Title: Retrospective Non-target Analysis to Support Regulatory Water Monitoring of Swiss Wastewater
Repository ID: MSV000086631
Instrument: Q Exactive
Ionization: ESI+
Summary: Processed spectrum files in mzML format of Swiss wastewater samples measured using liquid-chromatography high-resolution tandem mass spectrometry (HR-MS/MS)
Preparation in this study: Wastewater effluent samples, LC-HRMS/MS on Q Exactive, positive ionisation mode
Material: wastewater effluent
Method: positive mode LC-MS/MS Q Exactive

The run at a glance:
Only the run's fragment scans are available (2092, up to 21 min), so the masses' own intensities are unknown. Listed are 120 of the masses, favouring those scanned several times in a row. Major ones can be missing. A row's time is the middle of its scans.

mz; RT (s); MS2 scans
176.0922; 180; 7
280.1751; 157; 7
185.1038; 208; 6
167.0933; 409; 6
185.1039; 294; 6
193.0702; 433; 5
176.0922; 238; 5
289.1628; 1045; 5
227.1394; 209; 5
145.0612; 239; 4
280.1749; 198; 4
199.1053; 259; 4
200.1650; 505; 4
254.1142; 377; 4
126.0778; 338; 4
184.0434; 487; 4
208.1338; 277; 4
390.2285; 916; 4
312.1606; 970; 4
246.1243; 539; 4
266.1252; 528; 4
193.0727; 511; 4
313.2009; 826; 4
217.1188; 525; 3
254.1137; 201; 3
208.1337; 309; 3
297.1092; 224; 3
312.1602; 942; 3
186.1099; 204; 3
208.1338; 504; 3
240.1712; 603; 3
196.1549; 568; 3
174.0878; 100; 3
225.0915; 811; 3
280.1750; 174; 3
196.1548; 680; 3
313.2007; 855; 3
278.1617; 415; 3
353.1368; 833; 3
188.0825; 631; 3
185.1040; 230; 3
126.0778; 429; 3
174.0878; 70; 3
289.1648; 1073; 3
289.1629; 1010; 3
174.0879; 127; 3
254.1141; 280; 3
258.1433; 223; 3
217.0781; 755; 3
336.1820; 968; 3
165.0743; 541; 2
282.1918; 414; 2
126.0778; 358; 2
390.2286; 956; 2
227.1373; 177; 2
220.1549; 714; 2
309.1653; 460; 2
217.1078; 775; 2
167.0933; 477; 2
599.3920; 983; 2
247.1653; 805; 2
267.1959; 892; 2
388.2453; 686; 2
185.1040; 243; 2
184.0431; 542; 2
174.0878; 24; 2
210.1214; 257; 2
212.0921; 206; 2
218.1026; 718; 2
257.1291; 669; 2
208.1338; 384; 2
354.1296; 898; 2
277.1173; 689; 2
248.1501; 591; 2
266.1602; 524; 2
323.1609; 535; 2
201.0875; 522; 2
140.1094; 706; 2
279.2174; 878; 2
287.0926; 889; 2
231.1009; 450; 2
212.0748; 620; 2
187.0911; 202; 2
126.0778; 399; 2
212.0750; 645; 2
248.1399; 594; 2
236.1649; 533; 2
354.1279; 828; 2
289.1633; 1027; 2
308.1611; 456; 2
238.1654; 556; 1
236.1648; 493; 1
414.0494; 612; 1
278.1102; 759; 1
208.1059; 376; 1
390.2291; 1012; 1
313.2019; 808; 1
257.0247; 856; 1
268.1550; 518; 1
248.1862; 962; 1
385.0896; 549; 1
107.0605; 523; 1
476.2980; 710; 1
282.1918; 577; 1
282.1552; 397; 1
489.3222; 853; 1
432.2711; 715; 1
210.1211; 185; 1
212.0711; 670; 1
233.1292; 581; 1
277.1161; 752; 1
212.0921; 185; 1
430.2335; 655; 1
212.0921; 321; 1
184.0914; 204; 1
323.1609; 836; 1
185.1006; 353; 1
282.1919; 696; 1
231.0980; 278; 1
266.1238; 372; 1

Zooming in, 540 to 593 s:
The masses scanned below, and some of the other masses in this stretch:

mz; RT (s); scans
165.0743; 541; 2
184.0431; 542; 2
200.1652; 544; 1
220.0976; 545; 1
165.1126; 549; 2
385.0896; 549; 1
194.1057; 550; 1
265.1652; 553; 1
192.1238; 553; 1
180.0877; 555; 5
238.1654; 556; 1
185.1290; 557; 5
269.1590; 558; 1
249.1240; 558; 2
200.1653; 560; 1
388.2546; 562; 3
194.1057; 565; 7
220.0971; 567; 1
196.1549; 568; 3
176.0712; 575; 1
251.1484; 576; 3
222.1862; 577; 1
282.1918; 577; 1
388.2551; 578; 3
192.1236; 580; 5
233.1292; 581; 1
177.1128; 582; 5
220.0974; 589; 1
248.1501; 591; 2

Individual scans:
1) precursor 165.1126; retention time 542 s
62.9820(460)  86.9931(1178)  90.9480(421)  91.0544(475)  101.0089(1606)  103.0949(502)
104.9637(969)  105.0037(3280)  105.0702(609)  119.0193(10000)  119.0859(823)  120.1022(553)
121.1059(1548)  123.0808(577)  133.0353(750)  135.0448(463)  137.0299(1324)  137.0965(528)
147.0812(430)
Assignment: Ion formula probably C7H17O4+. This spectrum alone may not be enough to confirm it. Some main peaks are unassigned, so the spectrum may be mixed.

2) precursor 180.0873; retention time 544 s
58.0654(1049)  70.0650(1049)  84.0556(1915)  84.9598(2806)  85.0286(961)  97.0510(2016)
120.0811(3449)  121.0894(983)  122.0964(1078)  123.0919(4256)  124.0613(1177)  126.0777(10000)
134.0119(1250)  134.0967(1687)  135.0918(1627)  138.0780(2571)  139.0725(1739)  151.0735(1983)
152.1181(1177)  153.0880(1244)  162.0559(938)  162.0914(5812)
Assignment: By mass alone: 138.0780 C5H8N5+, 97.0510 C3H5N4+, 84.0556 C3H6N3+, 70.0650 C4H8N+, 58.0654 C3H8N+.

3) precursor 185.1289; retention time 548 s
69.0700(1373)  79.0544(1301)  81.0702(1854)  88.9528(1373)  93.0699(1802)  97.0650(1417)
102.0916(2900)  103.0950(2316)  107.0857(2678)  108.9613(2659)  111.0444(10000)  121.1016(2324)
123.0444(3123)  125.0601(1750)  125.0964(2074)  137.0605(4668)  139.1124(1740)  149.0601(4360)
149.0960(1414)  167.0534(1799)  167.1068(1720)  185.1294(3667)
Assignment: Ion formula probably C9H17N2O2+.

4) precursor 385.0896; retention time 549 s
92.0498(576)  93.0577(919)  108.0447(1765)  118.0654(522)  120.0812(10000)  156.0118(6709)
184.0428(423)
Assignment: Ion formula probably C16H21N2O5S2+. Estimated probability 0.64.
Peak assignments: 184.0428 C8H10NO2S+; 156.0118 C6H6NO2S+; 120.0812 C8H10N+; 118.0654 C8H8N+; 108.0447 C6H6NO+; 92.0498 C6H6N+
Ranked candidates for C16H20N2O5S2 [M+H]+: 0.46 4-[2-[2-(4-aminophenyl)sulfonylethoxy]ethylsulfonyl]aniline, Nc1ccc(S(=O)(=O)CCOCCS(=O)(=O)c2ccc(N)cc2)cc1; 0.54 other

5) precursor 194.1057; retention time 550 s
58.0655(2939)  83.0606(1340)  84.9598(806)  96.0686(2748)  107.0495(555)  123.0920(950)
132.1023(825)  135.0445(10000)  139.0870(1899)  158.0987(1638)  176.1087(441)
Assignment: By mass alone: 139.0870 C7H11N2O+, 123.0920 C7H11N2+, 83.0606 C4H7N2+, 58.0655 C3H8N+.

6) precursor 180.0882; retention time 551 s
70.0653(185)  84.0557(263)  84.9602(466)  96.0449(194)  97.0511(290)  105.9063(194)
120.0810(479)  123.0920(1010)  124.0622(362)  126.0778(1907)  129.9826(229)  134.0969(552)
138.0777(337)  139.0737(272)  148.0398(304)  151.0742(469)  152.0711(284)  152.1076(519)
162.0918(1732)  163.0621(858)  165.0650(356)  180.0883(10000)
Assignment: Ion formula probably C7H10N5O+. This spectrum alone may not be enough to confirm it.

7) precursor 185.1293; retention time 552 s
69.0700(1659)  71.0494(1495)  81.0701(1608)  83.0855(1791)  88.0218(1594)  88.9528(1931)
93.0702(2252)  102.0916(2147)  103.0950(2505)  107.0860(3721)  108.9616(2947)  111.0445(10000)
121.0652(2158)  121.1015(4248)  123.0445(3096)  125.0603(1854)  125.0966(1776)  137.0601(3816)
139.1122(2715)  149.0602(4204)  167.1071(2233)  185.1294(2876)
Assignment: Ion formula probably C9H17N2O2+. Estimated probability 0.89.
Peak assignments: 185.1294 C9H17N2O2+ (precursor); 125.0966 C8H13O+ loss of CH4N2O; 125.0603 C7H9O2+ loss of C2H8N2; 121.0652 C8H9O+; 111.0445 C6H7O2+ loss of C3H10N2; 107.0860 C8H11+ loss of CH6N2O2; 102.0916 C5H12NO+ loss of C4H5NO; 93.0702 C7H9+ loss of C2H8N2O2; 83.0855 C6H11+; 81.0701 C6H9+; 71.0494 C4H7O+; 69.0700 C5H9+

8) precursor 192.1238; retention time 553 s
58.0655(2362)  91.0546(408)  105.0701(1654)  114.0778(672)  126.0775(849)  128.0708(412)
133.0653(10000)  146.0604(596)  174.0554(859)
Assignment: Ion formula probably C8H18NO4+. This spectrum alone may not be enough to confirm it.

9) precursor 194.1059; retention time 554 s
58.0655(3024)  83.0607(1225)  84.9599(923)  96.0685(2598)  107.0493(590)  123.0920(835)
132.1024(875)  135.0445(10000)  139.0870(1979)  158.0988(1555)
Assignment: By mass alone: 139.0870 C7H11N2O+, 123.0920 C7H11N2+, 83.0607 C4H7N2+, 58.0655 C3H8N+.

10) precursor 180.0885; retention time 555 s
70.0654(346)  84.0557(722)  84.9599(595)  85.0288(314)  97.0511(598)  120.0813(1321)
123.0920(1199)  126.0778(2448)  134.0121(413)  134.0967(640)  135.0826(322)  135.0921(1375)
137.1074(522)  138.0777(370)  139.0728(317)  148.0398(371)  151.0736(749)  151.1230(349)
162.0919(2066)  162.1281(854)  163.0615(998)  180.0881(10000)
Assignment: Losses from the precursor: NH3 to 163.0615, C2H2O to 138.0777. By mass alone: 163.0615 C7H7N4O+, 138.0777 C5H8N5+, 135.0921 C8H11N2+, 134.0967 C9H12N+, 123.0920 C7H11N2+, 120.0813 C8H10N+, 97.0511 C3H5N4+, 84.0557 C3H6N3+, 70.0654 C4H8N+.

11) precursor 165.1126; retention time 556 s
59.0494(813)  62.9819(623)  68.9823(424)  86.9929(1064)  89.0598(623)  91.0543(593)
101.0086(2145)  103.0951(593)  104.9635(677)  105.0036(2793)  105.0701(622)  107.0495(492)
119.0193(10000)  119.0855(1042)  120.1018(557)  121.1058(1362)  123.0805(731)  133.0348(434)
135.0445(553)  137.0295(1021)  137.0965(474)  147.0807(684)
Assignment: By mass alone: 89.0598 C4H9O2+, 59.0494 C3H7O+.

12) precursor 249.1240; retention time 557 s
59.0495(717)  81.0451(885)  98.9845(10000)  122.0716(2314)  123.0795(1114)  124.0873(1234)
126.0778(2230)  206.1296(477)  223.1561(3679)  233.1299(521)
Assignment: By mass alone: 124.0873 C6H10N3+, 81.0451 C4H5N2+, 59.0495 C3H7O+.

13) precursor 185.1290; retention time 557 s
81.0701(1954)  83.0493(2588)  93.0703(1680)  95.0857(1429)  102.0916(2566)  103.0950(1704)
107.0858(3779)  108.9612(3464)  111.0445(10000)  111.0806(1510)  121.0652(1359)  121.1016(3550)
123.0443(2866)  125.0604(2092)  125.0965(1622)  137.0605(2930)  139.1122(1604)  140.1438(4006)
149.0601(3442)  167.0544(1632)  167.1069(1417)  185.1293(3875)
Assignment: Ion formula probably C9H17N2O2+. This scan alone may not settle the call. Estimated probability 0.87.
Peak assignments: 185.1293 C9H17N2O2+ (precursor); 125.0965 C8H13O+ loss of CH4N2O; 125.0604 C7H9O2+ loss of C2H8N2; 121.0652 C8H9O+; 111.0806 C7H11O+ loss of C2H6N2O; 111.0445 C6H7O2+ loss of C3H10N2; 107.0858 C8H11+ loss of CH6N2O2; 102.0916 C5H12NO+ loss of C4H5NO; 95.0857 C7H11+ loss of C2H6N2O2; 93.0703 C7H9+ loss of C2H8N2O2; 83.0493 C5H7O+; 81.0701 C6H9+

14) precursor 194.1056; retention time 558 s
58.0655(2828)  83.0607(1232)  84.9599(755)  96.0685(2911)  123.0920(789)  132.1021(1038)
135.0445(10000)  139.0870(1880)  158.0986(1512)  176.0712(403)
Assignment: By mass alone: 139.0870 C7H11N2O+, 123.0920 C7H11N2+, 83.0607 C4H7N2+, 58.0655 C3H8N+.

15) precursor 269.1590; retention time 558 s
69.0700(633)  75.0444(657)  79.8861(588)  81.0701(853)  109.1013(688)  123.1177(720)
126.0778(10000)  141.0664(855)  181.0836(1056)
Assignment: By mass alone: 109.1013 C8H13+, 81.0701 C6H9+, 75.0444 C3H7O2+, 69.0700 C5H9+.

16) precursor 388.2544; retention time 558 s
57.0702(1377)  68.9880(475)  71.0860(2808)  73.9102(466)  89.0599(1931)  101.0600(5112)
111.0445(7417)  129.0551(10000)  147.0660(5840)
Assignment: Probably not a sample metabolite as such: magnesium adduct ion, MgC18H38NO6+. Estimated probability 0.58.

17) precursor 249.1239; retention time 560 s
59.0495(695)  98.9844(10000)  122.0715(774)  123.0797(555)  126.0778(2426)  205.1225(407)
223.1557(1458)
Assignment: By mass alone: 59.0495 C3H7O+.

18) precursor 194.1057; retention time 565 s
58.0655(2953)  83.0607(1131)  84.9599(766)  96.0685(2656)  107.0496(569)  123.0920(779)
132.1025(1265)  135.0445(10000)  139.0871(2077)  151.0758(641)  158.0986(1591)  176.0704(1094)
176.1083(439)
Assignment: By mass alone: 151.0758 C9H11O2+, 139.0871 C7H11N2O+, 123.0920 C7H11N2+, 83.0607 C4H7N2+, 58.0655 C3H8N+.

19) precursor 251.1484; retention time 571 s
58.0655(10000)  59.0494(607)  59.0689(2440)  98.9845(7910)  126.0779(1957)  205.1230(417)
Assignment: By mass alone: 59.0494 C3H7O+, 58.0655 C3H8N+.

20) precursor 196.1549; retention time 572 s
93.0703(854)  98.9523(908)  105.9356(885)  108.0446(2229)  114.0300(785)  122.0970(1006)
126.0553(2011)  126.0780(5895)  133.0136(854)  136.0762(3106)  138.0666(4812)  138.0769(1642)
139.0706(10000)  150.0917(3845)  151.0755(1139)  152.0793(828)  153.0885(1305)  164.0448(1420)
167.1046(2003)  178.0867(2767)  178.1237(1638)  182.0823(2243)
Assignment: Ion formula probably C8H22NO4+. This scan alone may not settle the call.

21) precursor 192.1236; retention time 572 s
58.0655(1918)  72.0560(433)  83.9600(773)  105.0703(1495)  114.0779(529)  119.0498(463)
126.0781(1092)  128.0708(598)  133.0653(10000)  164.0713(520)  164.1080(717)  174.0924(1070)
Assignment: Ion formula probably C8H18NO4+. This spectrum alone may not be enough to confirm it.

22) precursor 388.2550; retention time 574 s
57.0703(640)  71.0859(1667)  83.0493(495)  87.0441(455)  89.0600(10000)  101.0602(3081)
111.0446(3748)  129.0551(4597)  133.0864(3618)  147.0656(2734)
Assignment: Probably not a sample metabolite as such: magnesium adduct ion, MgC18H38NO6+. Estimated probability 0.58.

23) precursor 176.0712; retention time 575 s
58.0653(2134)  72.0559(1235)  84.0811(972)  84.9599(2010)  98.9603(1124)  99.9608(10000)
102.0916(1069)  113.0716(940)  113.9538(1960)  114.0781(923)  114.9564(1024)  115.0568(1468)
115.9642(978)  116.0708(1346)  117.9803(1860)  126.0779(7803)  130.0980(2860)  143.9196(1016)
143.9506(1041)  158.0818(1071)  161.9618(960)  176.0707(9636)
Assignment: Ion formula probably C10H10NO2+. This spectrum alone may not be enough to confirm it.

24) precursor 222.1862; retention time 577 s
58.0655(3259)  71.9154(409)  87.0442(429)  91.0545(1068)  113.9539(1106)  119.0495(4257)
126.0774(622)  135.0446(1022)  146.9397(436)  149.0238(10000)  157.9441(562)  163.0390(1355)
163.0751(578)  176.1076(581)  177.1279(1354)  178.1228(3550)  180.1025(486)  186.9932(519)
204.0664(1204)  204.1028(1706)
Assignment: Likely formula C14H23NO ([M+H]+, ion C14H24NO+).

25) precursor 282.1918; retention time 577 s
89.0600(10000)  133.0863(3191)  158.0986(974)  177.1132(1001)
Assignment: [M+NH4]+ of C12H24O6, probably 18-Crown-6, C1COCCOCCOCCOCCOCCO1. Estimated probability 0.79. Likely class: Organooxygen compounds.
Peak assignments: 177.1132 C8H17O4+; 133.0863 C6H13O3+; 89.0600 C4H9O2+
Ranked candidates for C12H24O6 [M+NH4]+: 0.79 18-Crown-6, C1COCCOCCOCCOCCOCCO1; 0.21 other

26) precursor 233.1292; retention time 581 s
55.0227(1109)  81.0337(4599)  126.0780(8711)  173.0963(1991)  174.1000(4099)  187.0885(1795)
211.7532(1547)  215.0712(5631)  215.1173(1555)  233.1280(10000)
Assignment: By mass alone: 173.0963 C12H13O+, 81.0337 C5H5O+.

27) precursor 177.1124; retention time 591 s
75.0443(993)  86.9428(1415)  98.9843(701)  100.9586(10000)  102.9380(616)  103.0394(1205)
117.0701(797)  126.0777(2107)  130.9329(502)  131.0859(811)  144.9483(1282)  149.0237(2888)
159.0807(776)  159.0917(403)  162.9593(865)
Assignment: By mass alone: 103.0394 C4H7O3+, 75.0443 C3H7O2+.

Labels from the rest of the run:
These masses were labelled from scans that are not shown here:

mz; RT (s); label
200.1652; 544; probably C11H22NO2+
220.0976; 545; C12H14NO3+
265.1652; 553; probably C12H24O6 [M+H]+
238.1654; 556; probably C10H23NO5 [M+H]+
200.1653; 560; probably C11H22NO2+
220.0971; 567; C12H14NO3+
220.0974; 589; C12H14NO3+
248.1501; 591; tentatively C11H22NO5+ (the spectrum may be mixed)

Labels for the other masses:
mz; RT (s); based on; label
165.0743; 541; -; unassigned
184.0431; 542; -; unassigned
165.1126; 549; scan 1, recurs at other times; tentatively C7H17O4+ (the spectrum may be mixed) (perhaps background, or a peak's tail)
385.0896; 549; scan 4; tentatively C16H21N2O5S2+
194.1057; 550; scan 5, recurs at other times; unassigned (perhaps background, or a peak's tail)
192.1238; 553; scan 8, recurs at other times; tentatively C8H18NO4+ (perhaps background, or a peak's tail)
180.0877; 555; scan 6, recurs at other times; tentatively C7H10N5O+ (perhaps background, or a peak's tail)
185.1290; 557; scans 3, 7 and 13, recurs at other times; tentatively C9H17N2O2+ (perhaps background, or a peak's tail)
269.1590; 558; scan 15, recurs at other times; unassigned (perhaps background, or a peak's tail)
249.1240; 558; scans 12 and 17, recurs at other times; unassigned (perhaps background, or a peak's tail)
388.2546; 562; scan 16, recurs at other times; probably a magnesium adduct ion (perhaps background, or a peak's tail)
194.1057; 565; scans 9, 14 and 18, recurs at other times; unassigned (perhaps background, or a peak's tail)
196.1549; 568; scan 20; tentatively C8H22NO4+
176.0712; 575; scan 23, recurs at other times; tentatively C10H10NO2+ (perhaps background, or a peak's tail)
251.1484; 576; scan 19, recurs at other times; unassigned (perhaps background, or a peak's tail)
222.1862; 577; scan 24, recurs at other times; probably C14H23NO [M+H]+ (perhaps background, or a peak's tail)
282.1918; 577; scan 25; likely 18-Crown-6, C12H24O6 [M+NH4]+, usually a lab contaminant
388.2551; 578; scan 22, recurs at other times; probably a magnesium adduct ion (perhaps background, or a peak's tail)
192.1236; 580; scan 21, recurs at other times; tentatively C8H18NO4+ (perhaps background, or a peak's tail)
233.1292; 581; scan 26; unassigned
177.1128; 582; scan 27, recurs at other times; unassigned (perhaps background, or a peak's tail)